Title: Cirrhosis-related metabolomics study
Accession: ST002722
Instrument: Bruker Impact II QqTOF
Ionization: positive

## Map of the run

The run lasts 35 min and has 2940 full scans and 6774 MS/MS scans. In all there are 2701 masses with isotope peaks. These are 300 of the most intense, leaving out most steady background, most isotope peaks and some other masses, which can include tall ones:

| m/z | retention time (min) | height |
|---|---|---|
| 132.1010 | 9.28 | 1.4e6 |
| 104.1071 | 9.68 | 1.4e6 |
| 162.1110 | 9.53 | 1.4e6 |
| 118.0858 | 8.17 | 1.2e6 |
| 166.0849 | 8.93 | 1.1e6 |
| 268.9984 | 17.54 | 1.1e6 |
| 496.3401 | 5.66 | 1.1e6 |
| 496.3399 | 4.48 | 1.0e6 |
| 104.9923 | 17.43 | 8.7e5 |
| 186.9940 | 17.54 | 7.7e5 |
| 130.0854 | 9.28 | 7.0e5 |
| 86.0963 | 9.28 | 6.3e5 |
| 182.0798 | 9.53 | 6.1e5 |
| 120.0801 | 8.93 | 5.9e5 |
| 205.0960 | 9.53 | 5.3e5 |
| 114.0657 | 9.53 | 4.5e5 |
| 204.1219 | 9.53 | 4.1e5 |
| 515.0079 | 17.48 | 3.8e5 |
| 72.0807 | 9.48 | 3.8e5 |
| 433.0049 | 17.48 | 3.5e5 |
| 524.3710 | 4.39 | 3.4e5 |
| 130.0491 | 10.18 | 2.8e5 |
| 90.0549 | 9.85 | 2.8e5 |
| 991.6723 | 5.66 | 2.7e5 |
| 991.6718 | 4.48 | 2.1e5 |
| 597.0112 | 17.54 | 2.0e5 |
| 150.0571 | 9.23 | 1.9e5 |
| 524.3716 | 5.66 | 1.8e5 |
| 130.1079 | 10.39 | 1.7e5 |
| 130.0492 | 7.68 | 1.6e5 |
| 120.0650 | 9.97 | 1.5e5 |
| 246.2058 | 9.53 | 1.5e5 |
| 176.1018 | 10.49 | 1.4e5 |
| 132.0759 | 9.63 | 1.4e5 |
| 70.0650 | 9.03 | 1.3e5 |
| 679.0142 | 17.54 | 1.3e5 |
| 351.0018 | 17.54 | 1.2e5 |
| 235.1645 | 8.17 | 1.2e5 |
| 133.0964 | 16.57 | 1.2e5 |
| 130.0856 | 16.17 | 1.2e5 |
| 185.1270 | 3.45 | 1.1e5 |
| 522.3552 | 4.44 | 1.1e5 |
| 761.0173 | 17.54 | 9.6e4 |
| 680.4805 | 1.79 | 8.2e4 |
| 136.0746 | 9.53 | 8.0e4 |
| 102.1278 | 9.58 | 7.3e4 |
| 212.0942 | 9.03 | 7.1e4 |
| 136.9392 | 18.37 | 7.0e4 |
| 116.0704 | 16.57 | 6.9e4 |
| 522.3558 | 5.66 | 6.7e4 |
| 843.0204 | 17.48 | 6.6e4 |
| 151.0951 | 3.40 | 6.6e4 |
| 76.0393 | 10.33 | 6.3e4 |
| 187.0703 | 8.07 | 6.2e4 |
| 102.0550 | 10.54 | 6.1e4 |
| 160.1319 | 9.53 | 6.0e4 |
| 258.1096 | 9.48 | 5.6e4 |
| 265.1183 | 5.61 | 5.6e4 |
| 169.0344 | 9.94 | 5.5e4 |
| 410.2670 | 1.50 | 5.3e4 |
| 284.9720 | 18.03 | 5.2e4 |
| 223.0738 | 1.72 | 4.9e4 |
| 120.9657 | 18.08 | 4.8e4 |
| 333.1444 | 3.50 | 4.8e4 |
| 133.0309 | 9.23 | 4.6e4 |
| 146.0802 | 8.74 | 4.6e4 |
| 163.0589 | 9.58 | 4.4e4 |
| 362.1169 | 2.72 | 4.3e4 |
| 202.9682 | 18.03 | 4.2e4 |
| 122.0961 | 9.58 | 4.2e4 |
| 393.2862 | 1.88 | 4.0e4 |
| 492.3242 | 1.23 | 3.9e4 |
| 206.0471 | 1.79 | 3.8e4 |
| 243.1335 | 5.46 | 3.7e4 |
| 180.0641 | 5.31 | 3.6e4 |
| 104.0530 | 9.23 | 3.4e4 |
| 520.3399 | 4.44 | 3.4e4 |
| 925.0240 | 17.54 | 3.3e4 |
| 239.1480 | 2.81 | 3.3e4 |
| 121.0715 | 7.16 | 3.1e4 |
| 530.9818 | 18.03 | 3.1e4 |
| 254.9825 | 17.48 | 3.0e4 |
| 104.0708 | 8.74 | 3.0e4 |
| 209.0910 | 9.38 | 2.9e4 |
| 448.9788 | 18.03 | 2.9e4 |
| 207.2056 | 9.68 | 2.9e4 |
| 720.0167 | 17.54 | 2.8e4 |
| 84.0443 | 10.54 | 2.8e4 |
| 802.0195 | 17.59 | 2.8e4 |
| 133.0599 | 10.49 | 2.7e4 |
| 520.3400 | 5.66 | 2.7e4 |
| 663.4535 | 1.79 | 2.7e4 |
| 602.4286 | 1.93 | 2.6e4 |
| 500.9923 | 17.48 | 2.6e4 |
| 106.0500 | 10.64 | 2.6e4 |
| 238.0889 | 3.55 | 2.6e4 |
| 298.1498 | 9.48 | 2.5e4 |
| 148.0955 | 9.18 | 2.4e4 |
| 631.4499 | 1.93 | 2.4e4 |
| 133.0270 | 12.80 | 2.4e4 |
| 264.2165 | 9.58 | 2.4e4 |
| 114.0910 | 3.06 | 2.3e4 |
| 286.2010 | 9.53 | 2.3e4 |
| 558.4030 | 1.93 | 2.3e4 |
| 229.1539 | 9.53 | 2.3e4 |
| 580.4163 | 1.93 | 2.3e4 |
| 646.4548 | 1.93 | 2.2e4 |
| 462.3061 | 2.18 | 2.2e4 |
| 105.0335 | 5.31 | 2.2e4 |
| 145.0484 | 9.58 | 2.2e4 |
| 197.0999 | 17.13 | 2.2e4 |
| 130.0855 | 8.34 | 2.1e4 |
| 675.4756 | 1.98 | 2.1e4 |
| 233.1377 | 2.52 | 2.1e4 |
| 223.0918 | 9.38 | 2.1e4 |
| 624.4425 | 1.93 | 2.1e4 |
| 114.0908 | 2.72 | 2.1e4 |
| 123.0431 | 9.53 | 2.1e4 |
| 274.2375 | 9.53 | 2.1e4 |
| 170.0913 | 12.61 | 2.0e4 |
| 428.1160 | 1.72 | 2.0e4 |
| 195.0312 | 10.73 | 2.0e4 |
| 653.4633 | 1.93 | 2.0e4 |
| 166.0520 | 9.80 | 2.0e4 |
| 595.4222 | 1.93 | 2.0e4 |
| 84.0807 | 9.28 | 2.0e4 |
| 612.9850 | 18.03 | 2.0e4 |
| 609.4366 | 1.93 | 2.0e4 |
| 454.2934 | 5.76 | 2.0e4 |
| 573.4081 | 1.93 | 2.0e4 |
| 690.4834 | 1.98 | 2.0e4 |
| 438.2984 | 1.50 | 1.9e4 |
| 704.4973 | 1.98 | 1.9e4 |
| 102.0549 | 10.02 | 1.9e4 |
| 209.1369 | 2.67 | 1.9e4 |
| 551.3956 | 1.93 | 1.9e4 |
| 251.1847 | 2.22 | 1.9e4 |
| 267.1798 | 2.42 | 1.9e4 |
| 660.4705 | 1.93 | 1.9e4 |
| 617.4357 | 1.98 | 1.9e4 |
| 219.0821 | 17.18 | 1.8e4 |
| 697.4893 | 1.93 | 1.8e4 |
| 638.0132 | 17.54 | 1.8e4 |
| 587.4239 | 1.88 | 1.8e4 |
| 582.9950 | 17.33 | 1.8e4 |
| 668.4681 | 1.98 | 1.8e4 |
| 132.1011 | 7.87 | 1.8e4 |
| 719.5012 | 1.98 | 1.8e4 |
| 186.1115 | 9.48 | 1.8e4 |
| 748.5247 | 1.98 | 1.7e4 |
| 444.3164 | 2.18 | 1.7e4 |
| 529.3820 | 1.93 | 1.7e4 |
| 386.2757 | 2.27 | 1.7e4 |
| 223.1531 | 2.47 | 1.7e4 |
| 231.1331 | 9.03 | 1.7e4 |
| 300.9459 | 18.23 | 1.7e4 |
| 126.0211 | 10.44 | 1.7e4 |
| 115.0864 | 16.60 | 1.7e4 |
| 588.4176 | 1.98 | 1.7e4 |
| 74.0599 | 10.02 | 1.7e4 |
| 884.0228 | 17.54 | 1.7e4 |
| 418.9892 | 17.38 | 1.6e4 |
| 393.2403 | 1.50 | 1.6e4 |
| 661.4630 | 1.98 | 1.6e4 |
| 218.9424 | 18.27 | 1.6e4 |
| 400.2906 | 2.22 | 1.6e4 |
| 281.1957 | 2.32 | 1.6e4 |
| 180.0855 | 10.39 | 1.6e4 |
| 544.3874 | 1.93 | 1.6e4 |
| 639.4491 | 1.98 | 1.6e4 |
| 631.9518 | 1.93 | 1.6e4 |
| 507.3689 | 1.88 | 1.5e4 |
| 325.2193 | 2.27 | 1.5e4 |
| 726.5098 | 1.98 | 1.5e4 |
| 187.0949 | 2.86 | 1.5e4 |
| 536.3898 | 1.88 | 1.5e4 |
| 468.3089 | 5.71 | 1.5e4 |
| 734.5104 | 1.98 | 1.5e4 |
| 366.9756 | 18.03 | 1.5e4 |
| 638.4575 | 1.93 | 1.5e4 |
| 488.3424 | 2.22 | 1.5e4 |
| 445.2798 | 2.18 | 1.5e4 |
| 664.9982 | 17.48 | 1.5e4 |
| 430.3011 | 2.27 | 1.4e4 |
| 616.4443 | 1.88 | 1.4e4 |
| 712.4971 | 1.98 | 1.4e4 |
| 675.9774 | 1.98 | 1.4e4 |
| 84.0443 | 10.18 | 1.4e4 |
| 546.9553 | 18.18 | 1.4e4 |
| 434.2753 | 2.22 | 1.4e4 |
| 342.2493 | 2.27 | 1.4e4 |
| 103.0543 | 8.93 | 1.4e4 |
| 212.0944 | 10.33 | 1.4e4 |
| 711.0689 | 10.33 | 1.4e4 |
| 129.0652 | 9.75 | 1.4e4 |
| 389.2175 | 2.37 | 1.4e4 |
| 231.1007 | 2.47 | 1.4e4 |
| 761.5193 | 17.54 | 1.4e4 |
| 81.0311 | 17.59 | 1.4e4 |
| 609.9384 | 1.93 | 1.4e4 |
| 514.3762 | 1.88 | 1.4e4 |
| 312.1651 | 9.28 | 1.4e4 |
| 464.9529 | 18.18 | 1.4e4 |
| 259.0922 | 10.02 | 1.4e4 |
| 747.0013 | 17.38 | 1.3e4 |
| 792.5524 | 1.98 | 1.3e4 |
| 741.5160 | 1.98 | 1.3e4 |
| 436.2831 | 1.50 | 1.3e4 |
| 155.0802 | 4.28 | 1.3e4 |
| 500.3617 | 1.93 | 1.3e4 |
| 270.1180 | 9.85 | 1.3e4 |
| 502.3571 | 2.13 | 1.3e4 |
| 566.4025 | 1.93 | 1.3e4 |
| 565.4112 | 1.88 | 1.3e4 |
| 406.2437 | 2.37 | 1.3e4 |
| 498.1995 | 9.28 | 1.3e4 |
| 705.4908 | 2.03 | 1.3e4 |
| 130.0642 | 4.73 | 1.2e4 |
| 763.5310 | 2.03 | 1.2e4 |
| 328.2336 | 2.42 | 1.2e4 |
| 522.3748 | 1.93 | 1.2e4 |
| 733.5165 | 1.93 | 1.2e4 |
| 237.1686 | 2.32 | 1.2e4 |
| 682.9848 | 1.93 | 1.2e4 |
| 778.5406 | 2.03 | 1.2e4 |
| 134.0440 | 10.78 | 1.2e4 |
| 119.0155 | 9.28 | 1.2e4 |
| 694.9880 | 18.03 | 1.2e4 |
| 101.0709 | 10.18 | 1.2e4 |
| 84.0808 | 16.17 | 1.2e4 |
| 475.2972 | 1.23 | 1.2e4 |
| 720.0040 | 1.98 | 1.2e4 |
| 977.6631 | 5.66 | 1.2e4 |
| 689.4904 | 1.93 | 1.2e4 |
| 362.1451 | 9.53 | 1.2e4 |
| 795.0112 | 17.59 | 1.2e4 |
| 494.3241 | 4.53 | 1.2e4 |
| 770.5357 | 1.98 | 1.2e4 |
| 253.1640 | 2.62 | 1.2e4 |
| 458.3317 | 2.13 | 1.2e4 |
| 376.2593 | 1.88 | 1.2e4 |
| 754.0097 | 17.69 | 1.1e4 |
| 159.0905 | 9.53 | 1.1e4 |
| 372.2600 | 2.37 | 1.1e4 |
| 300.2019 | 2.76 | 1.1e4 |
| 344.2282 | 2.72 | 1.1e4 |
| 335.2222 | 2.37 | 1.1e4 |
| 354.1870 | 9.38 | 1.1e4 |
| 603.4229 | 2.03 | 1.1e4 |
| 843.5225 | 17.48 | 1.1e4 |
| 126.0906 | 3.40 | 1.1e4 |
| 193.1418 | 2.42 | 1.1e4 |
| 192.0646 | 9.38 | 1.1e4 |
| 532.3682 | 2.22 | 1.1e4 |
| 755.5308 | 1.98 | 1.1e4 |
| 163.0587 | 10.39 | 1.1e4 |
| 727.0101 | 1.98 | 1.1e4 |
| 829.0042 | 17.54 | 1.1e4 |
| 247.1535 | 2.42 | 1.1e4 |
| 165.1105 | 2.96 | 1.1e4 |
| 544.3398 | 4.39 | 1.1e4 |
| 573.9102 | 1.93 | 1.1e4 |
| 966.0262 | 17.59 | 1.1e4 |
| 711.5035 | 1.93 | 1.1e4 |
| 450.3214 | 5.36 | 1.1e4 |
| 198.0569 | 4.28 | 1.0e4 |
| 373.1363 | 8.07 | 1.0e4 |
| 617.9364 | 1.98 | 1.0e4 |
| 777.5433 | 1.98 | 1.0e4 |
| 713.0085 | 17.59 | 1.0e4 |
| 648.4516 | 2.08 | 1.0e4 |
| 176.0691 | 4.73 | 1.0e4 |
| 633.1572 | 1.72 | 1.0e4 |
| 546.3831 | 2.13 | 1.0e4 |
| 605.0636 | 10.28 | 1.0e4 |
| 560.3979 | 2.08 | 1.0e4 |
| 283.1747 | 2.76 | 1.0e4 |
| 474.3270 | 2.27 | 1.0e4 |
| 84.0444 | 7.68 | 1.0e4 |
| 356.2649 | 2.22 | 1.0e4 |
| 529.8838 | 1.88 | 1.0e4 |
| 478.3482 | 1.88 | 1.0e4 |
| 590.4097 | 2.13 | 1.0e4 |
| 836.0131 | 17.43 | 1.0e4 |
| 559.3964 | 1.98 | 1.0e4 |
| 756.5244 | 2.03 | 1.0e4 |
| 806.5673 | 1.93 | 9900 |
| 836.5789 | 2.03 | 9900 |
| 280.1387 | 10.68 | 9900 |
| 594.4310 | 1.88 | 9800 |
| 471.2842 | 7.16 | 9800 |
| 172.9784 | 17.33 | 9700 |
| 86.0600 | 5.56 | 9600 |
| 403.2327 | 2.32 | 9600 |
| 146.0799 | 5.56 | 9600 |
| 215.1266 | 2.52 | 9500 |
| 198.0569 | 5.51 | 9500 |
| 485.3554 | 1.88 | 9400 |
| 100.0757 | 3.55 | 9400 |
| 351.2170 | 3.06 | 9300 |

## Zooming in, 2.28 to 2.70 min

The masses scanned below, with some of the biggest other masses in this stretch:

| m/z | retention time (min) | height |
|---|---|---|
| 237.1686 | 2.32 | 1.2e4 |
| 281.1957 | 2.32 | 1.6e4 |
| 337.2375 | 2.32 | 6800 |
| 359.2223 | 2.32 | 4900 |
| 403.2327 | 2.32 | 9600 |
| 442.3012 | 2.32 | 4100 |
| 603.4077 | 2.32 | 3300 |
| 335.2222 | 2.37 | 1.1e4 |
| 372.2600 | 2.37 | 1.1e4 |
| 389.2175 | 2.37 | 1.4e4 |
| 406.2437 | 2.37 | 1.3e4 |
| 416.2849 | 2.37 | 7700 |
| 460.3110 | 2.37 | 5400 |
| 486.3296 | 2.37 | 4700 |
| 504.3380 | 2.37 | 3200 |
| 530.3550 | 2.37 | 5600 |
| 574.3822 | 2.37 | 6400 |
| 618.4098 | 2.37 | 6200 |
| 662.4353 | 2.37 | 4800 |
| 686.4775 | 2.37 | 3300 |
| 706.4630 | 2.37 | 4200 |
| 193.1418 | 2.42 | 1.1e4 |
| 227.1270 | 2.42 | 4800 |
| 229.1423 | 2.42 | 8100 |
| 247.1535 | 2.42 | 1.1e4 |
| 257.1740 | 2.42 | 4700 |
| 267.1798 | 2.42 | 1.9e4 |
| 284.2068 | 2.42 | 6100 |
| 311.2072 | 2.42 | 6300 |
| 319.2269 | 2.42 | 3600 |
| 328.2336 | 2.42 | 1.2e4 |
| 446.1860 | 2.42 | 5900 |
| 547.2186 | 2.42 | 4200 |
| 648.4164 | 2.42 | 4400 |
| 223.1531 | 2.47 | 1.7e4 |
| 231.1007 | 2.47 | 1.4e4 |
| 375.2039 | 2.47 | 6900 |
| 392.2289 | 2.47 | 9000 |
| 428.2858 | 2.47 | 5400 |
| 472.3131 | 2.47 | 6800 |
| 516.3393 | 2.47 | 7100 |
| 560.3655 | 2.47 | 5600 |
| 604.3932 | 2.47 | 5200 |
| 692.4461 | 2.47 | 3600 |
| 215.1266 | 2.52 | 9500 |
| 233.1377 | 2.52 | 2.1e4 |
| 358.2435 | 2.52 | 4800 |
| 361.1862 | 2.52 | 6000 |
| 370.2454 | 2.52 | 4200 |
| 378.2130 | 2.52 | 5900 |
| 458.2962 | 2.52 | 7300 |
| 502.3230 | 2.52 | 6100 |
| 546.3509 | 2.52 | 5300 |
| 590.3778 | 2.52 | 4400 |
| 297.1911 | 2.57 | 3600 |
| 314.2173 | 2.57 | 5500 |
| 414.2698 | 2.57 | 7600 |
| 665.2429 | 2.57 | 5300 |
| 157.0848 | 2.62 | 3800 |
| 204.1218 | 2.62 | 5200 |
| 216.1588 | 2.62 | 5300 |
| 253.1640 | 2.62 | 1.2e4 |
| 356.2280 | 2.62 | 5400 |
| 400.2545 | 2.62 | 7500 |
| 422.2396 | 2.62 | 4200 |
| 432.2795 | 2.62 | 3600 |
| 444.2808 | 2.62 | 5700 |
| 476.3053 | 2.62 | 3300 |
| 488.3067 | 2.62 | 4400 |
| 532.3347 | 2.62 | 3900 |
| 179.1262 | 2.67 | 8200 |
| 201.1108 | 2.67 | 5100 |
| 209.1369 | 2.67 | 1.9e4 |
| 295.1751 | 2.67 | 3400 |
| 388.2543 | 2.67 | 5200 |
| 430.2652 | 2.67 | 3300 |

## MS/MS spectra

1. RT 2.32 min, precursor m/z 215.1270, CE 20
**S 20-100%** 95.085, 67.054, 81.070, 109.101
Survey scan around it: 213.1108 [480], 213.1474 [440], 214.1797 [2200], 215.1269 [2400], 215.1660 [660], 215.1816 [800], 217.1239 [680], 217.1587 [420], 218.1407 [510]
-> Ion C11H19O4+, likely [M+H]+ of C11H18O4; structure open. A better scan would help confirm this.
Fragment ions: 109.101 C8H13+ | 95.085 C7H11+ | 81.070 C6H9+ | 67.054 C5H7+

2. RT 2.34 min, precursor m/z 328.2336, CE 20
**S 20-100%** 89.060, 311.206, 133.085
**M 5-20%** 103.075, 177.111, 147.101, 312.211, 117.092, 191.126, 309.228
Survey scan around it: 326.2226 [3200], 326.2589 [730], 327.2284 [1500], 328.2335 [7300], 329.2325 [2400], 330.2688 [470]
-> Ion C14H34NO7+, likely [M+NH4]+ of C14H30O7; structure open. Another ion of the same compound would help confirm this.
Fragment ions: 311.206 C14H31O7+ loss of NH3 | 177.111 C8H17O4+ | 147.101 C7H15O3+ | 133.085 C6H13O3+ | 117.092 C6H13O2+ | 103.075 C5H11O2+ | 89.060 C4H9O2+

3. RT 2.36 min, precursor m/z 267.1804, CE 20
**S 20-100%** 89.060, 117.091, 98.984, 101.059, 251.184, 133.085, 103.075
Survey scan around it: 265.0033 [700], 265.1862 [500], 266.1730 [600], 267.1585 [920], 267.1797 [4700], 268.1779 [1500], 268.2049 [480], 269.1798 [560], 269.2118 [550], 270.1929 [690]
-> Ion C12H27O6+, likely [M+H]+ of C12H26O6; structure open.
Fragment ions: 133.085 C6H13O3+ | 117.091 C6H13O2+ | 103.075 C5H11O2+ | 101.059 C5H9O2+ | 89.060 C4H9O2+

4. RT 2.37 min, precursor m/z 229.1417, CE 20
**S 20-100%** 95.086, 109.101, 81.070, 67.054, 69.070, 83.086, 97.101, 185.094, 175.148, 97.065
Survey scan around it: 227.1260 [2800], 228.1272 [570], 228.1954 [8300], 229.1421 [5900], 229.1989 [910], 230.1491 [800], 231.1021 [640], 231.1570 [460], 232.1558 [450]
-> Probably FA 12:2;O2, C12H20O4, as [M+H]+.
Fragment ions: 109.101 C8H13+ | 97.101 C7H13+ | 97.065 C6H9O+ | 95.086 C7H11+ | 83.086 C6H11+ | 81.070 C6H9+ | 69.070 C5H9+ | 67.054 C5H7+

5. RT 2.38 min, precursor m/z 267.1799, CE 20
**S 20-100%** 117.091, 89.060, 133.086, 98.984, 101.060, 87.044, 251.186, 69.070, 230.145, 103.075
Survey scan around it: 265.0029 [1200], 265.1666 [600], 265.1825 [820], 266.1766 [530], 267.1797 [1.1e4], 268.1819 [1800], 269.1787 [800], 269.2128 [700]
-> Ion C12H27O6+, likely [M+H]+ of C12H26O6; structure open.
Fragment ions: 133.086 C6H13O3+ | 117.091 C6H13O2+ | 103.075 C5H11O2+ | 101.060 C5H9O2+ | 89.060 C4H9O2+ | 87.044 C4H7O2+ | 69.070 C5H9+

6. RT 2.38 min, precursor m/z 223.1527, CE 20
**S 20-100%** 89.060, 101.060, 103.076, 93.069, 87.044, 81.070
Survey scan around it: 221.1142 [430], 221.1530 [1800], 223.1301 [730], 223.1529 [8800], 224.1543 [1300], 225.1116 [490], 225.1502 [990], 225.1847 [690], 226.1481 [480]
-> Ion C10H23O5+, likely [M+H]+ of C10H22O5; structure open.
Fragment ions: 103.076 C5H11O2+ | 101.060 C5H9O2+ | 93.069 C7H9+ | 89.060 C4H9O2+ | 87.044 C4H7O2+ | 81.070 C6H9+

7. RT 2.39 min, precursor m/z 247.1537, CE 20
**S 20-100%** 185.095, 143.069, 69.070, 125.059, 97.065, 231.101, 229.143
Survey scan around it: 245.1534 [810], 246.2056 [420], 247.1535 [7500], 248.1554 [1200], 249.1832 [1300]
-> Ion C12H23O5+, likely [M+H]+ of C12H22O5; structure open.
Ranked candidates for C12H22O5 [M+H]+: 0.20 7-(5-hydroxypentoxy)-7-oxoheptanoic acid, O=C(O)CCCCCC(=O)OCCCCCO | 0.14 CC(C)(CO)COC(=O)CCCCCC(=O)O (in silico) | 0.66 something else
Fragment ions: 229.143 C12H21O4+ loss of H2O | 143.069 C7H11O3+ | 125.059 C7H9O2+ | 97.065 C6H9O+ | 69.070 C5H9+

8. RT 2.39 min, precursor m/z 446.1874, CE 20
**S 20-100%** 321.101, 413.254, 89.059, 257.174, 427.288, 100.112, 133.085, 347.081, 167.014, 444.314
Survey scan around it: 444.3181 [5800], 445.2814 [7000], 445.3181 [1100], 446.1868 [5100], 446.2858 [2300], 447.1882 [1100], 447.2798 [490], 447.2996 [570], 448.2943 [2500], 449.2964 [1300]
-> Ion C21H28N5O4S+, likely [M+H]+ of C21H27N5O4S; structure open.
Ranked candidates for C21H27N5O4S [M+H]+: 0.15 Cc1cncc(C(=O)NCCc2ccc(S(=O)(=O)NC(=O)NC3CCCCC3)cc2)n1 | 0.85 something else
Fragment ions: 347.081 C15H15N4O4S+ loss of C6H13N | 100.112 C6H14N+

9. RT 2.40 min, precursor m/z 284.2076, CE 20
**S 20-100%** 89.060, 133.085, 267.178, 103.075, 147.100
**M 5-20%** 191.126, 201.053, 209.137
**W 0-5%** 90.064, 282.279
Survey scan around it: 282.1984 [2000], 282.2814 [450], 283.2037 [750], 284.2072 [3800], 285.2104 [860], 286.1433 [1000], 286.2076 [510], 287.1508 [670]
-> Comes out with scan 3, and the two masses fit one molecule, C12H26O6, as [M+H]+ there and [M+NH4]+ here. The ion is then C12H30NO6+.
Ranked candidates for C12H26O6 [M+NH4]+: 0.05 CC(CO)OCC(C)OCCOCCOCCO (in silico) | 0.05 CC(O)COC(C)COCCOCCOCCO (in silico) | 0.03 COCCOCCOCCOCCOC(C)CO | 0.87 something else
Fragment ions: 267.178 C12H27O6+ loss of NH3 | 209.137 C9H21O5+ loss of C3H9NO | 191.126 C9H19O4+ | 147.100 C7H15O3+ | 133.085 C6H13O3+ | 103.075 C5H11O2+ | 89.060 C4H9O2+

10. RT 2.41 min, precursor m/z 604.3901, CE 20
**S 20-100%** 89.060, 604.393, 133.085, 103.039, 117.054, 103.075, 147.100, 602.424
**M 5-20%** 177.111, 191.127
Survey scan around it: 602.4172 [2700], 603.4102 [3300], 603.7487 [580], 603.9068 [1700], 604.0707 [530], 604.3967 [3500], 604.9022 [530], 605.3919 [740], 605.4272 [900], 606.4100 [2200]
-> Ion C27H58NO13+, likely [M+NH4]+ of C27H54O13; structure open.
Ranked candidates for C27H54O13 [M+NH4]+: 0.10 COCCOCCOCCOCCOCCOCCOCCOCCOCCOCCOCC(=O)OC(C)(C)C | 0.90 something else
Fragment ions: 604.393 precursor | 191.127 C9H19O4+ | 177.111 C8H17O4+ | 147.100 C7H15O3+ | 133.085 C6H13O3+ | 117.054 C5H9O3+ | 103.075 C5H11O2+ | 103.039 C4H7O3+ | 89.060 C4H9O2+

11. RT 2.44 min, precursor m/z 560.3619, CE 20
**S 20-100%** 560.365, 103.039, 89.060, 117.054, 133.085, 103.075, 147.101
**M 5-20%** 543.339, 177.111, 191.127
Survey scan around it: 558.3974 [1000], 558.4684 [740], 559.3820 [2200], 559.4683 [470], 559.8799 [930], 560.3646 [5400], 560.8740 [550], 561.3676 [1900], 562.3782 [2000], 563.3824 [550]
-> Tentative composition C25H54NO12+.
Ranked candidates for C25H50O12 [M+NH4]+: 0.19 CCCCOCCOCCOCCOCCOCCOCCOCCOCCOCCOCC(=O)OC | 0.18 COCCOCCOCCOCCOCCOCCOCCOCCOCCOCC(=O)OC(C)(C)C | 0.63 something else
Fragment ions: 560.365 precursor | 543.339 C25H51O12+ loss of NH3 | 191.127 C9H19O4+ | 177.111 C8H17O4+ | 147.101 C7H15O3+ | 133.085 C6H13O3+ | 117.054 C5H9O3+ | 103.075 C5H11O2+ | 103.039 C4H7O3+ | 89.060 C4H9O2+

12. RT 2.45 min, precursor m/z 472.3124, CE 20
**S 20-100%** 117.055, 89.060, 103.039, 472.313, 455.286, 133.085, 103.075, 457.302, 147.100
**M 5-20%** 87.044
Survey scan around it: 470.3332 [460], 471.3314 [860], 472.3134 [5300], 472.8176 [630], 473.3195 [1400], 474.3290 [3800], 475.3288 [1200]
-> Ion C21H46NO10+, likely [M+NH4]+ of C21H42O10; structure open. Likely class: Carboxylic acids and derivatives.
Ranked candidates for C21H42O10 [M+NH4]+: 0.47 CCCCOCCOCCOCCOCCOCCOCCOCCOCC(=O)OC | 0.04 CC(C)(C)OC(=O)CCOCCOCCOCCOCCOCCOCCOCCO | 0.49 something else
Fragment ions: 472.313 precursor | 455.286 C21H43O10+ loss of NH3 | 147.100 C7H15O3+ | 133.085 C6H13O3+ | 117.055 C5H9O3+ | 103.075 C5H11O2+ | 103.039 C4H7O3+ | 89.060 C4H9O2+ | 87.044 C4H7O2+

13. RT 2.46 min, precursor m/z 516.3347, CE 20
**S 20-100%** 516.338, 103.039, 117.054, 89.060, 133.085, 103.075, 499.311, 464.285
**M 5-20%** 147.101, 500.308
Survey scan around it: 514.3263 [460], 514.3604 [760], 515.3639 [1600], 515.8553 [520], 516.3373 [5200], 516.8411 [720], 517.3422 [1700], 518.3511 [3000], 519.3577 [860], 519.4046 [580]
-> Ion formula C23H50NO11+; adduct and structure open.
Fragment ions: 516.338 precursor | 500.308 C22H46NO11+ loss of CH4 | 499.311 C23H47O11+ loss of NH3 | 464.285 C22H42NO9+ | 147.101 C7H15O3+ | 133.085 C6H13O3+ | 117.054 C5H9O3+ | 103.075 C5H11O2+ | 103.039 C4H7O3+ | 89.060 C4H9O2+

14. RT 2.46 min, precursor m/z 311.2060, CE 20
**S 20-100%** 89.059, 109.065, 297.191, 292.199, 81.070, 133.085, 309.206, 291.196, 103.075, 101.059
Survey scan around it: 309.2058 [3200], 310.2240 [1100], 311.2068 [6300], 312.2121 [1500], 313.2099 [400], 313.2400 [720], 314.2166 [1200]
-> Appears at about the same time as scan 2, and the two masses fit one molecule, C14H30O7, as [M+NH4]+ there and [M+H]+ here. So this ion is probably C14H31O7+.
Fragment ions: 297.191 C13H29O7+ loss of CH2 | 133.085 C6H13O3+ | 109.065 C7H9O+ | 103.075 C5H11O2+ | 101.059 C5H9O2+ | 89.059 C4H9O2+ | 81.070 C6H9+

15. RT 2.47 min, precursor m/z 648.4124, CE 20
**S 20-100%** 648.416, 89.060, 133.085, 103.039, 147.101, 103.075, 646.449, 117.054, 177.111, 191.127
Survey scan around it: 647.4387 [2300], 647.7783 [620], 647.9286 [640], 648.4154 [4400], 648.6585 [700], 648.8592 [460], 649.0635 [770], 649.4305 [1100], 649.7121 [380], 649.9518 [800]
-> Ion C29H62NO14+, likely [M+NH4]+ of C29H58O14; structure open. Likely class: Carboxylic acids and derivatives.
Ranked candidates for C29H58O14 [M+NH4]+: 0.34 COCCOCCOCCOCCOCCOCCOCCOCCOCCOCCOCCOCC(=O)OC(C)(C)C | 0.10 COC(=O)CCOCCOCCOCCOCCOCCOCCOCCOCCOCCOCCOCCOC(C)C | 0.56 something else
Fragment ions: 648.416 precursor | 191.127 C9H19O4+ | 177.111 C8H17O4+ | 147.101 C7H15O3+ | 133.085 C6H13O3+ | 117.054 C5H9O3+ | 103.075 C5H11O2+ | 103.039 C4H7O3+ | 89.060 C4H9O2+

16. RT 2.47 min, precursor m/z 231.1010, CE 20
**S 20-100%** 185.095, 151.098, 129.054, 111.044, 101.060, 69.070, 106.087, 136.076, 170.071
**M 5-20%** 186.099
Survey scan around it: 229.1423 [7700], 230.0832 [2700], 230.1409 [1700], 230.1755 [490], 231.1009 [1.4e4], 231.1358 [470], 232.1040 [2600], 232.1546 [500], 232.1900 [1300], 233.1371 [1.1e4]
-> Ion C14H15O3+, likely [M+H]+ of C14H14O3; structure open. Likely class: Naphthalenes.
Fragment ions: 185.095 C13H13O+ loss of CH2O2 | 129.054 C6H9O3+ | 111.044 C6H7O2+ | 101.060 C5H9O2+ | 69.070 C5H9+

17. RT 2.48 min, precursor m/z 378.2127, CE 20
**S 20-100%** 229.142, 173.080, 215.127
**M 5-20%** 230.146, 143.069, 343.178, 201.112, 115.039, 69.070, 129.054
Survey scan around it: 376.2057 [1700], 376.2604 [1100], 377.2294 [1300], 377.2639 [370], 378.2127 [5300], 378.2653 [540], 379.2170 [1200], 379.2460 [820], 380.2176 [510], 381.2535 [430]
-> Tentative composition C15H33NNaO8+. Another ion of the same compound would help confirm this.
Fragment ions: 215.127 C9H20NaO4+ | 201.112 C10H17O4+ | 129.054 C6H9O3+ | 115.039 C5H7O3+ | 69.070 C5H9+

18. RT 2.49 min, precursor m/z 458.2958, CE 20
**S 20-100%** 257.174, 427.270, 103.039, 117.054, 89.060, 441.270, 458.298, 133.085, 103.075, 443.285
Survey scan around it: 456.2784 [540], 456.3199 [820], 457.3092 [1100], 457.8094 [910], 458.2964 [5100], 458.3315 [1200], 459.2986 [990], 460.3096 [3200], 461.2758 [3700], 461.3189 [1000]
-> Ion C20H44NO10+, likely [M+NH4]+ of C20H40O10; structure open.
Ranked candidates for C20H40O10 [M+NH4]+: 0.16 COC(=O)COCCOCCOCCOCCOCCOCCOCCOC(C)C | 0.12 CC(C)(C)OC(=O)COCCOCCOCCOCCOCCOCCOCCO | 0.72 something else
Fragment ions: 458.298 precursor | 441.270 C20H41O10+ loss of NH3 | 133.085 C6H13O3+ | 117.054 C5H9O3+ | 103.075 C5H11O2+ | 103.039 C4H7O3+ | 89.060 C4H9O2+

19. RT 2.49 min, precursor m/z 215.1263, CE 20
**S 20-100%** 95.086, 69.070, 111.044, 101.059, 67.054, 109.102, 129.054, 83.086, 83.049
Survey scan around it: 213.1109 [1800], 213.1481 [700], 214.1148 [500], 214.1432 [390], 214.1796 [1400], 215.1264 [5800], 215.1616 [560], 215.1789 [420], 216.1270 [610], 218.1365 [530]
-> Elutes with scan 17, which has this ion among its fragments, so it may be a piece broken off in the ion source. From this scan alone: Ion C11H19O4+, likely [M+H]+ of C11H18O4; structure open.
Ranked candidates for C11H18O4 [M+H]+: 0.17 3,3-dimethyl-1,5-dioxacycloundecane-6,11-dione, CC1(C)COC(=O)CCCCC(=O)OC1 | 0.15 1,7-dioxacyclotridecane-8,13-dione, O=C1CCCCC(=O)OCCCCCO1 | 0.68 something else
Fragment ions: 129.054 C6H9O3+ loss of C5H10O | 111.044 C6H7O2+ | 109.102 C8H13+ | 101.059 C5H9O2+ | 95.086 C7H11+ | 83.086 C6H11+ | 83.049 C5H7O+ | 69.070 C5H9+ | 67.054 C5H7+

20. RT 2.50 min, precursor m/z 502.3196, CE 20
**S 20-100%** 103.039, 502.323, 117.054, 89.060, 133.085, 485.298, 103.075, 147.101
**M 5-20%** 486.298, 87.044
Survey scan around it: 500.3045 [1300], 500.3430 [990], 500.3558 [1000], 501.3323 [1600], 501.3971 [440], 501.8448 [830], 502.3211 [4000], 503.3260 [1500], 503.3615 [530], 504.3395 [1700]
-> Ion C22H48NO11+, likely [M+NH4]+ of C22H44O11; structure open. Likely class: Carboxylic acids and derivatives.
Ranked candidates for C22H44O11 [M+NH4]+: 0.27 COC(=O)COCCOCCOCCOCCOCCOCCOCCOCCOC(C)C | 0.11 CC(C)(C)OC(=O)COCCOCCOCCOCCOCCOCCOCCOCCO | 0.06 COCCOCCOCCOCCOCCOCCOCCOCCOCC(=O)OC(C)C (in silico) | 0.56 something else
Fragment ions: 502.323 precursor | 485.298 C22H45O11+ loss of NH3 | 147.101 C7H15O3+ | 133.085 C6H13O3+ | 117.054 C5H9O3+ | 103.075 C5H11O2+ | 103.039 C4H7O3+ | 89.060 C4H9O2+ | 87.044 C4H7O2+

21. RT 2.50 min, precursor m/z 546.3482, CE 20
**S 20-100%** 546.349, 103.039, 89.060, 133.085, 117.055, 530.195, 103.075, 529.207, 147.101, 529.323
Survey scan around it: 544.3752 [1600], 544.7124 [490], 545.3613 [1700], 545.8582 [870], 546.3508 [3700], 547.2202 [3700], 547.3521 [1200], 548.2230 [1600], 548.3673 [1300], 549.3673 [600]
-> Ion C24H52NO12+, likely [M+NH4]+ of C24H48O12; structure open. Likely class: Carboxylic acids and derivatives.
Ranked candidates for C24H48O12 [M+NH4]+: 0.14 COC(=O)COCCOCCOCCOCCOCCOCCOCCOCCOCCOC(C)C | 0.08 CC(C)(C)OC(=O)COCCOCCOCCOCCOCCOCCOCCOCCOCCO | 0.04 COCCOCCOCCOCCOCCOCCOCCOCCOCCOCC(=O)OC(C)C (in silico) | 0.74 something else
Fragment ions: 546.349 precursor | 529.323 C24H49O12+ loss of NH3 | 147.101 C7H15O3+ | 133.085 C6H13O3+ | 117.055 C5H9O3+ | 103.075 C5H11O2+ | 103.039 C4H7O3+ | 89.060 C4H9O2+

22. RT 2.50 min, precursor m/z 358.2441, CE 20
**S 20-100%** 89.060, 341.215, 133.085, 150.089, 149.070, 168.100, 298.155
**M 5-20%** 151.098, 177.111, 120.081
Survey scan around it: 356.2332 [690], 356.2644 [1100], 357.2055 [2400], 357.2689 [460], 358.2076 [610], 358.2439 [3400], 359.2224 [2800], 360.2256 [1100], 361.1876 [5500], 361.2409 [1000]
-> Ion formula C15H36NO8+; adduct and structure open. Likely class: Organooxygen compounds. A better scan would help confirm this.
Fragment ions: 341.215 C15H33O8+ loss of NH3 | 177.111 C8H17O4+ | 168.100 C9H14NO2+ | 150.089 C9H12NO+ | 133.085 C6H13O3+ | 89.060 C4H9O2+

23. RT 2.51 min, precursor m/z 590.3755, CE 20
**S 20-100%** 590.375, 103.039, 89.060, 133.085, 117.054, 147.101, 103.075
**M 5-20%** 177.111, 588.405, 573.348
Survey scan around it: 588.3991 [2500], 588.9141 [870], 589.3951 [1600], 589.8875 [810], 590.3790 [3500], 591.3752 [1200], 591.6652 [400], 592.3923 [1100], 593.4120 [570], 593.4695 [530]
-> Ion C26H56NO13+, likely [M+NH4]+ of C26H52O13; structure open. Likely class: Carboxylic acids and derivatives.
Ranked candidates for C26H52O13 [M+NH4]+: 0.07 COC(=O)COCCOCCOCCOCCOCCOCCOCCOCCOCCOCCOC(C)C | 0.05 CC(C)(C)OC(=O)COCCOCCOCCOCCOCCOCCOCCOCCOCCOCCO | 0.88 something else
Fragment ions: 590.375 precursor | 573.348 C26H53O13+ loss of NH3 | 177.111 C8H17O4+ | 147.101 C7H15O3+ | 133.085 C6H13O3+ | 117.054 C5H9O3+ | 103.075 C5H11O2+ | 103.039 C4H7O3+ | 89.060 C4H9O2+

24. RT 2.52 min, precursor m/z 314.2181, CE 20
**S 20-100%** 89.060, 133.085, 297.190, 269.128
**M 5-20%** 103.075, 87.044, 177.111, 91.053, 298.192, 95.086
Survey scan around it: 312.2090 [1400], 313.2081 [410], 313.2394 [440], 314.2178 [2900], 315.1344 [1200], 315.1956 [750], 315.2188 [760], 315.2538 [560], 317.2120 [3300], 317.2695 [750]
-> Ion C13H32NO7+, likely [M+NH4]+ of C13H28O7; structure open. Likely class: Organooxygen compounds.
Fragment ions: 297.190 C13H29O7+ loss of NH3 | 133.085 C6H13O3+ | 103.075 C5H11O2+ | 95.086 C7H11+ | 91.053 C7H7+ | 89.060 C4H9O2+ | 87.044 C4H7O2+

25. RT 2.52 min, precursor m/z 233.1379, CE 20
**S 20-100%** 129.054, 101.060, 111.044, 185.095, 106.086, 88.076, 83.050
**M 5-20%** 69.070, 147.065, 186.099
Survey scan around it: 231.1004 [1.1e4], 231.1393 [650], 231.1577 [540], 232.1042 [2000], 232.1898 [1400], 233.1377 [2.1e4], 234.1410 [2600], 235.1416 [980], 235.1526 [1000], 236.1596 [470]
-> Ion C11H21O5+, likely [M+H]+ of C11H20O5; structure open.
Ranked candidates for C11H20O5 [M+H]+: 0.28 neopentyl glycol adipate, CC(C)(CO)COC(=O)CCCCC(=O)O | 0.03 6-(5-hydroxypentoxy)-6-oxohexanoic acid, O=C(O)CCCCC(=O)OCCCCCO | 0.69 something else
Fragment ions: 147.065 C6H11O4+ loss of C5H10O | 129.054 C6H9O3+ | 111.044 C6H7O2+ | 101.060 C5H9O2+ | 83.050 C5H7O+ | 69.070 C5H9+

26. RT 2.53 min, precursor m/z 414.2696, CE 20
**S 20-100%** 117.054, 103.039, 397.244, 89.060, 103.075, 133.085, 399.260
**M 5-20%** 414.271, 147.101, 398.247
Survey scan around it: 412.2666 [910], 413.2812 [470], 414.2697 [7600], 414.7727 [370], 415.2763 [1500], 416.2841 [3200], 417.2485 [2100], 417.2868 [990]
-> Ion C18H40NO9+, likely [M+NH4]+ of C18H36O9; structure open. Likely class: Carboxylic acids and derivatives.
Ranked candidates for C18H36O9 [M+NH4]+: 0.38 COC(=O)COCCOCCOCCOCCOCCOCCOC(C)C | 0.06 CC(C)(C)OC(=O)COCCOCCOCCOCCOCCOCCO | 0.56 something else
Fragment ions: 414.271 precursor | 397.244 C18H37O9+ loss of NH3 | 147.101 C7H15O3+ | 133.085 C6H13O3+ | 117.054 C5H9O3+ | 103.075 C5H11O2+ | 103.039 C4H7O3+ | 89.060 C4H9O2+

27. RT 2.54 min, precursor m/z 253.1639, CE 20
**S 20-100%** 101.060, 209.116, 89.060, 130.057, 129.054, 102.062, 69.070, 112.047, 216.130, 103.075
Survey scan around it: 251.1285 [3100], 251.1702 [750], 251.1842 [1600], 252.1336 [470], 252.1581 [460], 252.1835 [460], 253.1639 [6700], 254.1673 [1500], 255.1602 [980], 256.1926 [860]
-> Ion C11H25O6+, likely [M+H]+ of C11H24O6; structure open. A better scan would help confirm this.
Ranked candidates for C11H24O6 [M+H]+: 0.19 COCCOCCOCOCCOCCOC | 0.04 2,5,8,11,14-Pentaoxahexadecan-16-ol, COCCOCCOCCOCCOCCO | 0.77 something else
Fragment ions: 129.054 C6H9O3+ | 103.075 C5H11O2+ | 101.060 C5H9O2+ | 89.060 C4H9O2+ | 69.070 C5H9+

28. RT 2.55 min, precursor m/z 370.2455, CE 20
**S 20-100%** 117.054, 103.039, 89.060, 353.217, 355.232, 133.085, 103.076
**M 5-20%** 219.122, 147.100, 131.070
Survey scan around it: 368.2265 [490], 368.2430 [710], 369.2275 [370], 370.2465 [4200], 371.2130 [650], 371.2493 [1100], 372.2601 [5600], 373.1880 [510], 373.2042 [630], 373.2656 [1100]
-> Ion C16H36NO8+, likely [M+NH4]+ of C16H32O8; structure open. A better scan would help confirm this.
Fragment ions: 353.217 C16H33O8+ loss of NH3 | 147.100 C7H15O3+ | 133.085 C6H13O3+ | 131.070 C6H11O3+ | 117.054 C5H9O3+ | 103.076 C5H11O2+ | 103.039 C4H7O3+ | 89.060 C4H9O2+

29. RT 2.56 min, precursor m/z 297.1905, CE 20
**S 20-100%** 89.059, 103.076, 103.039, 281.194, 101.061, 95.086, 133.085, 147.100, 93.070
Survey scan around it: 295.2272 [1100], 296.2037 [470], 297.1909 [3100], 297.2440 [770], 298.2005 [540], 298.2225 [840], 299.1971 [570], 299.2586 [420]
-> Elutes with scan 24, and together they fit one molecule, C13H28O7, as [M+NH4]+ there and [M+H]+ here. Tentatively hexaethylene glycol monomethyl ether, COCCOCCOCCOCCOCCOCCO (C13H28O7, [M+H]+).
Ranked candidates for C13H28O7 [M+H]+: 0.63 hexaethylene glycol monomethyl ether, COCCOCCOCCOCCOCCOCCO | 0.37 something else
Fragment ions: 147.100 C7H15O3+ | 133.085 C6H13O3+ | 103.076 C5H11O2+ | 103.039 C4H7O3+ | 101.061 C5H9O2+ | 95.086 C7H11+ | 93.070 C7H9+ | 89.059 C4H9O2+

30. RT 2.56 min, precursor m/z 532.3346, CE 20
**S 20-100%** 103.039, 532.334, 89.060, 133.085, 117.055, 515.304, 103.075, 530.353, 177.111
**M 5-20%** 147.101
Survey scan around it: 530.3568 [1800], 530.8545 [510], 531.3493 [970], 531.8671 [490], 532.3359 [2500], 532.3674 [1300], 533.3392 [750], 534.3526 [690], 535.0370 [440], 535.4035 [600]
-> Ion C23H50NO12+, likely [M+NH4]+ of C23H46O12; structure open. Likely class: Carboxylic acids and derivatives.
Fragment ions: 532.334 precursor | 515.304 C23H47O12+ loss of NH3 | 177.111 C8H17O4+ | 147.101 C7H15O3+ | 133.085 C6H13O3+ | 117.055 C5H9O3+ | 103.075 C5H11O2+ | 103.039 C4H7O3+ | 89.060 C4H9O2+

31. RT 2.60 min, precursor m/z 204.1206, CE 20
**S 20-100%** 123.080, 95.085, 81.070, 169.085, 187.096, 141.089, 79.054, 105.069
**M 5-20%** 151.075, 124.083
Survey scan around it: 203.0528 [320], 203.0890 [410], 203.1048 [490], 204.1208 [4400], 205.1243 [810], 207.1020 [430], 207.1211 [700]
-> Ion C9H18NO4+, likely [M+NH4]+ of C9H14O4; structure open.
Fragment ions: 187.096 C9H15O4+ loss of NH3 | 169.085 C9H13O3+ loss of H2O + NH3 | 151.075 C9H11O2+ loss of 2 H2O + NH3 | 141.089 C8H13O2+ loss of CH5NO2 | 123.080 C8H11O+ | 105.069 C8H9+ | 95.085 C7H11+ | 81.070 C6H9+ | 79.054 C6H7+

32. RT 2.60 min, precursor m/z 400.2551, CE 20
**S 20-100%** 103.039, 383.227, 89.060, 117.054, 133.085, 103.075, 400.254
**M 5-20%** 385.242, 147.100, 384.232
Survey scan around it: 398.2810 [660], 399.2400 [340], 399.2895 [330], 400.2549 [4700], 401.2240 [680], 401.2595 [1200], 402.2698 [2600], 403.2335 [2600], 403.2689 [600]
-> Tentative composition C17H38NO9+.
Ranked candidates for C17H34O9 [M+NH4]+: 0.18 CCOCCOCCOCCOCCOCCOCCOCC(=O)OC | 0.06 CCOC(=O)COCCOCCOCCOCCOCCOCCOC | 0.76 something else
Fragment ions: 400.254 precursor | 383.227 C17H35O9+ loss of NH3 | 147.100 C7H15O3+ | 133.085 C6H13O3+ | 117.054 C5H9O3+ | 103.075 C5H11O2+ | 103.039 C4H7O3+ | 89.060 C4H9O2+

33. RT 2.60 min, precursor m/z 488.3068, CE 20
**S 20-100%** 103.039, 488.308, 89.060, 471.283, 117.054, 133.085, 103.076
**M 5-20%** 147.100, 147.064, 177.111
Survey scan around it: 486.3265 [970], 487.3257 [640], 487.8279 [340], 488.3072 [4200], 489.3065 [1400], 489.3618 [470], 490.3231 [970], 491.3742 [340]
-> Ion C21H46NO11+, likely [M+NH4]+ of C21H42O11; structure open. Likely class: Carboxylic acids and derivatives.
Ranked candidates for C21H42O11 [M+NH4]+: 0.10 CCOC(=O)COCCOCCOCCOCCOCCOCCOCCOCCOC | 0.05 CCOCCOCCOCCOCCOCCOCCOCCOCCOCC(=O)OC | 0.04 CC(C)(C)OC(=O)COCCOCCOCCOCCOCCOCCOCCOCO (in silico) | 0.81 something else
Fragment ions: 488.308 precursor | 471.283 C21H43O11+ loss of NH3 | 177.111 C8H17O4+ | 147.100 C7H15O3+ | 147.064 C6H11O4+ | 133.085 C6H13O3+ | 117.054 C5H9O3+ | 103.076 C5H11O2+ | 103.039 C4H7O3+ | 89.060 C4H9O2+

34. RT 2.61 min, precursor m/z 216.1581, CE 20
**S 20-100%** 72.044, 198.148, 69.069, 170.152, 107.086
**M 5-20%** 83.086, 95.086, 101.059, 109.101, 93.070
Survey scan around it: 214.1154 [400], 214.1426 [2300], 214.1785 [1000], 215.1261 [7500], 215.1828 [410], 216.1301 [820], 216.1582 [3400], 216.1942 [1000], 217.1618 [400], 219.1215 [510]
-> Ion C11H22NO3+, likely [M+H]+ of C11H21NO3; structure open. Likely class: Fatty Acyls.
Ranked candidates for C11H21NO3 [M+H]+: 0.22 CN(C)C(=O)CCCCCCCC(=O)O (in silico) | 0.78 something else
Fragment ions: 198.148 C11H20NO2+ loss of H2O | 170.152 C10H20NO+ loss of CH2O2 | 109.101 C8H13+ | 107.086 C8H11+ | 101.059 C5H9O2+ | 95.086 C7H11+ | 93.070 C7H9+ | 83.086 C6H11+ | 72.044 C3H6NO+ | 69.069 C5H9+

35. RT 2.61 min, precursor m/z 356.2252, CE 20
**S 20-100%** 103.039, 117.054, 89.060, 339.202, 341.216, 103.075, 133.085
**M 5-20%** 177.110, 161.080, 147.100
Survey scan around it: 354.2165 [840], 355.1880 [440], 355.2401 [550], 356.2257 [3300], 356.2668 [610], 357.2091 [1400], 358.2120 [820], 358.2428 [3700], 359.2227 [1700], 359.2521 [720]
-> Ion C15H34NO8+, likely [M+NH4]+ of C15H30O8; structure open. Likely class: Carboxylic acids and derivatives.
Fragment ions: 339.202 C15H31O8+ loss of NH3 | 177.110 C8H17O4+ | 161.080 C7H13O4+ | 147.100 C7H15O3+ | 133.085 C6H13O3+ | 117.054 C5H9O3+ | 103.075 C5H11O2+ | 103.039 C4H7O3+ | 89.060 C4H9O2+

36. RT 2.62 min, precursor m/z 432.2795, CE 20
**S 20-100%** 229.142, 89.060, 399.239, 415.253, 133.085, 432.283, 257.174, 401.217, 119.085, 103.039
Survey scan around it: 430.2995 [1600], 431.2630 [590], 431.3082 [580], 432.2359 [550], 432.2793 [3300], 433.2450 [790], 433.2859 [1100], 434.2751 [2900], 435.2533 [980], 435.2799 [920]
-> Likely Nonaethylene glycol, OCCOCCOCCOCCOCCOCCOCCOCCOCCO (C18H38O10, [M+NH4]+). A better scan would help confirm this.
Ranked candidates for C18H38O10 [M+NH4]+: 0.72 Nonaethylene glycol, OCCOCCOCCOCCOCCOCCOCCOCCOCCO | 0.28 something else
Fragment ions: 432.283 precursor | 415.253 C18H39O10+ loss of NH3 | 229.142 C12H21O4+ | 133.085 C6H13O3+ (piece *CCOCCOCCO) | 119.085 C9H11+ | 103.039 C4H7O3+ | 89.060 C4H9O2+ (piece *CCOCCO)

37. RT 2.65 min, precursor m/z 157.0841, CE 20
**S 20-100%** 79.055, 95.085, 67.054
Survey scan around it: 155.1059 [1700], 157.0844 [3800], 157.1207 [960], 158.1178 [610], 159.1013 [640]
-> Ion formula C8H13O3+; adduct and structure open. Another ion of the same compound would help confirm this.
Fragment ions: 95.085 C7H11+ loss of CH2O3 | 79.055 C6H7+ loss of C2H6O3 | 67.054 C5H7+ loss of C3H6O3

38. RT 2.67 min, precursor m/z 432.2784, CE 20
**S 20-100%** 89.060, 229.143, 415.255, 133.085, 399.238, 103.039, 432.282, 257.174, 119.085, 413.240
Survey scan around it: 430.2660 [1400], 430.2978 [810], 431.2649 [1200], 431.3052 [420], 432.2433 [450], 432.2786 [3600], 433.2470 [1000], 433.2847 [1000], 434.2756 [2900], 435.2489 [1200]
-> Likely Nonaethylene glycol, OCCOCCOCCOCCOCCOCCOCCOCCOCCO (C18H38O10, [M+NH4]+). A better scan would help confirm this.
Ranked candidates for C18H38O10 [M+NH4]+: 0.72 Nonaethylene glycol, OCCOCCOCCOCCOCCOCCOCCOCCOCCO | 0.28 something else
Fragment ions: 432.282 precursor | 415.255 C18H39O10+ loss of NH3 | 229.143 C12H21O4+ | 133.085 C6H13O3+ (piece *CCOCCOCCO) | 119.085 C9H11+ | 103.039 C4H7O3+ | 89.060 C4H9O2+ (piece *CCOCCO)

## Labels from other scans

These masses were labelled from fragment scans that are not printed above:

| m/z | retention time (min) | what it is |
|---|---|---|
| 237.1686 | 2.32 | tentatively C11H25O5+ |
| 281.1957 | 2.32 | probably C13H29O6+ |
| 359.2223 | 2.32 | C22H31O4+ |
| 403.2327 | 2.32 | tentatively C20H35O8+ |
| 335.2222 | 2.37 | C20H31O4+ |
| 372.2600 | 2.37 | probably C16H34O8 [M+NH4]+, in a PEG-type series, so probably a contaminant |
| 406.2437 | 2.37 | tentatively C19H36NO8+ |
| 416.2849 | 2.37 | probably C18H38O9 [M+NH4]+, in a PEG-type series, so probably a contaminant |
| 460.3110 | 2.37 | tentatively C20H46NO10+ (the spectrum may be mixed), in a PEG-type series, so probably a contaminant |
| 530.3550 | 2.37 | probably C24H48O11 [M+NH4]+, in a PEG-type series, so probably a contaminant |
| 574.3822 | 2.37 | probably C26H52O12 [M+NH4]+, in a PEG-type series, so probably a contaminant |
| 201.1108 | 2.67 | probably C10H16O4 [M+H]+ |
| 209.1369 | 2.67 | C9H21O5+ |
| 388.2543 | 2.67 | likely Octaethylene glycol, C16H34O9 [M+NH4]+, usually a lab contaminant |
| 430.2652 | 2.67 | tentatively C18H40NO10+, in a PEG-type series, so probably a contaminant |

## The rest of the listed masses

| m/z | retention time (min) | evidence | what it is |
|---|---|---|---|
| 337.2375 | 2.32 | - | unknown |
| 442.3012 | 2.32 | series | probably a PEG-type polymer or detergent, in a series with steps of C2H4O |
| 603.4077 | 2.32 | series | probably a PEG-type polymer or detergent, in a series with steps of C2H4O |
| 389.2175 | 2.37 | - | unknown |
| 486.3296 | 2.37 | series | probably a PEG-type polymer or detergent, in a series with steps of C2H4O |
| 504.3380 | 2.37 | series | probably a PEG-type polymer or detergent, in a series with steps of C2H4O |
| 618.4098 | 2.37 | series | probably a PEG-type polymer or detergent, in a series with steps of C2H4O |
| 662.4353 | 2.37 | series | probably a PEG-type polymer or detergent, in a series with steps of C2H4O |
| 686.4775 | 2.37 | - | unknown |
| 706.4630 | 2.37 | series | probably a PEG-type polymer or detergent, in a series with steps of C2H4O |
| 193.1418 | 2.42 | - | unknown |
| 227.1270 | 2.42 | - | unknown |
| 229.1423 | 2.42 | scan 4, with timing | likely FA 12:2;O2, C12H20O4 [M+H]+, though it may just be an in-source fragment of the molecule that gives 247.1535 (C12H22O5) |
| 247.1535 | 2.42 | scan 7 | probably C12H22O5 [M+H]+ |
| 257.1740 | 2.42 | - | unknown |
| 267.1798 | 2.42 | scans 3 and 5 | probably C12H26O6 [M+H]+ |
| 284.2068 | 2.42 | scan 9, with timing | probably [M+NH4]+ of the molecule that gives 267.1798 (C12H26O6) |
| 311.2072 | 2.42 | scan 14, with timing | probably [M+H]+ of the molecule that gives 328.2336 (C14H30O7), in a PEG-type series, so probably a contaminant |
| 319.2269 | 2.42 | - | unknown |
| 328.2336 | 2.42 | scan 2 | probably C14H30O7 [M+NH4]+, in a PEG-type series, so probably a contaminant |
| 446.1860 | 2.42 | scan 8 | probably C21H27N5O4S [M+H]+ |
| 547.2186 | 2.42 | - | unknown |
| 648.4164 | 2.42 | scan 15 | probably C29H58O14 [M+NH4]+, in a PEG-type series, so probably a contaminant |
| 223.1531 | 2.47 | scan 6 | probably C10H22O5 [M+H]+ |
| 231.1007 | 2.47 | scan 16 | probably C14H14O3 [M+H]+ |
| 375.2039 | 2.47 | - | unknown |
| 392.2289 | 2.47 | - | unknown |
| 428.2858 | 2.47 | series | probably a PEG-type polymer or detergent, in a series with steps of C2H4O |
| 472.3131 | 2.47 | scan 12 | probably C21H42O10 [M+NH4]+, in a PEG-type series, so probably a contaminant |
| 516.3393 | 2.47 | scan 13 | C23H50NO11+, in a PEG-type series, so probably a contaminant |
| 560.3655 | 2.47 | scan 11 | tentatively C25H54NO12+, in a PEG-type series, so probably a contaminant |
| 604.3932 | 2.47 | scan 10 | probably C27H54O13 [M+NH4]+, in a PEG-type series, so probably a contaminant |
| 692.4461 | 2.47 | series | probably a PEG-type polymer or detergent, in a series with steps of C2H4O |
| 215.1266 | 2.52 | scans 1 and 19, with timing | probably [M+H-H2O]+ of the molecule that gives 233.1377 (C11H20O5) |
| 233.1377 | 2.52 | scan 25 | probably C11H20O5 [M+H]+ |
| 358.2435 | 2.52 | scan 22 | probably C15H36NO8+, in a PEG-type series, so probably a contaminant |
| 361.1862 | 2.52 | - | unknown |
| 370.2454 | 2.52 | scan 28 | probably C16H32O8 [M+NH4]+, in a PEG-type series, so probably a contaminant |
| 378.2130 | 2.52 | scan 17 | tentatively C15H33NNaO8+ |
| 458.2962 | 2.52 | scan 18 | probably C20H40O10 [M+NH4]+, in a PEG-type series, so probably a contaminant |
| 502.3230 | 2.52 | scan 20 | probably C22H44O11 [M+NH4]+, in a PEG-type series, so probably a contaminant |
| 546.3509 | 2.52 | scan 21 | probably C24H48O12 [M+NH4]+, in a PEG-type series, so probably a contaminant |
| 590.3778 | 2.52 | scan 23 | probably C26H52O13 [M+NH4]+, in a PEG-type series, so probably a contaminant |
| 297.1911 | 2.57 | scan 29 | tentatively hexaethylene glycol monomethyl ether, C13H28O7 [M+H]+, usually a lab contaminant |
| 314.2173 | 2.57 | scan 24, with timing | probably [M+NH4]+ of the molecule that gives 297.1911 (tentatively hexaethylene glycol monomethyl ether), usually a lab contaminant |
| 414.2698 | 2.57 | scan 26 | probably C18H36O9 [M+NH4]+, in a PEG-type series, so probably a contaminant |
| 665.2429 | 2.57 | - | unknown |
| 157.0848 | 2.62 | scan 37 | probably C8H13O3+ |
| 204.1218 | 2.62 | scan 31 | probably C9H14O4 [M+NH4]+ |
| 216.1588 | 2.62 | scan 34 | probably C11H21NO3 [M+H]+ |
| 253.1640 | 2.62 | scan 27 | probably C11H24O6 [M+H]+ |
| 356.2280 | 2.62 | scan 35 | probably C15H30O8 [M+NH4]+, in a PEG-type series, so probably a contaminant |
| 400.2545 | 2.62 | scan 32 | tentatively C17H38NO9+, in a PEG-type series, so probably a contaminant |
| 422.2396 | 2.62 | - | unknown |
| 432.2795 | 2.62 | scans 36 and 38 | likely Nonaethylene glycol, C18H38O10 [M+NH4]+, usually a lab contaminant |
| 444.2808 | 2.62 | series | probably a PEG-type polymer or detergent, in a series with steps of C2H4O |
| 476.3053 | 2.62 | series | probably a PEG-type polymer or detergent, in a series with steps of C2H4O |
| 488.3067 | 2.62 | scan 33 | probably C21H42O11 [M+NH4]+, in a PEG-type series, so probably a contaminant |
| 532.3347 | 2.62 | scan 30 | probably C23H46O12 [M+NH4]+, in a PEG-type series, so probably a contaminant |
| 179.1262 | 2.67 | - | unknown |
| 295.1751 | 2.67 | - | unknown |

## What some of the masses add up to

- At 2.42 min, 2 masses probably come from one molecule, C12H26O6: 267.1798 [M+H]+ and 284.2068 [M+NH4]+.
- At 2.42 min, 2 masses probably come from one molecule, C14H30O7, in a PEG-type series, so probably a contaminant: 328.2336 [M+NH4]+ and 311.2072 [M+H]+.
- At 2.52 min, 2 masses probably come from one molecule, C11H20O5: 233.1377 [M+H]+ and 215.1266 [M+H-H2O]+.
- At 2.57 min, 2 masses probably come from one molecule, tentatively hexaethylene glycol monomethyl ether (C13H28O7), usually a lab contaminant: 297.1911 [M+H]+ and 314.2173 [M+NH4]+.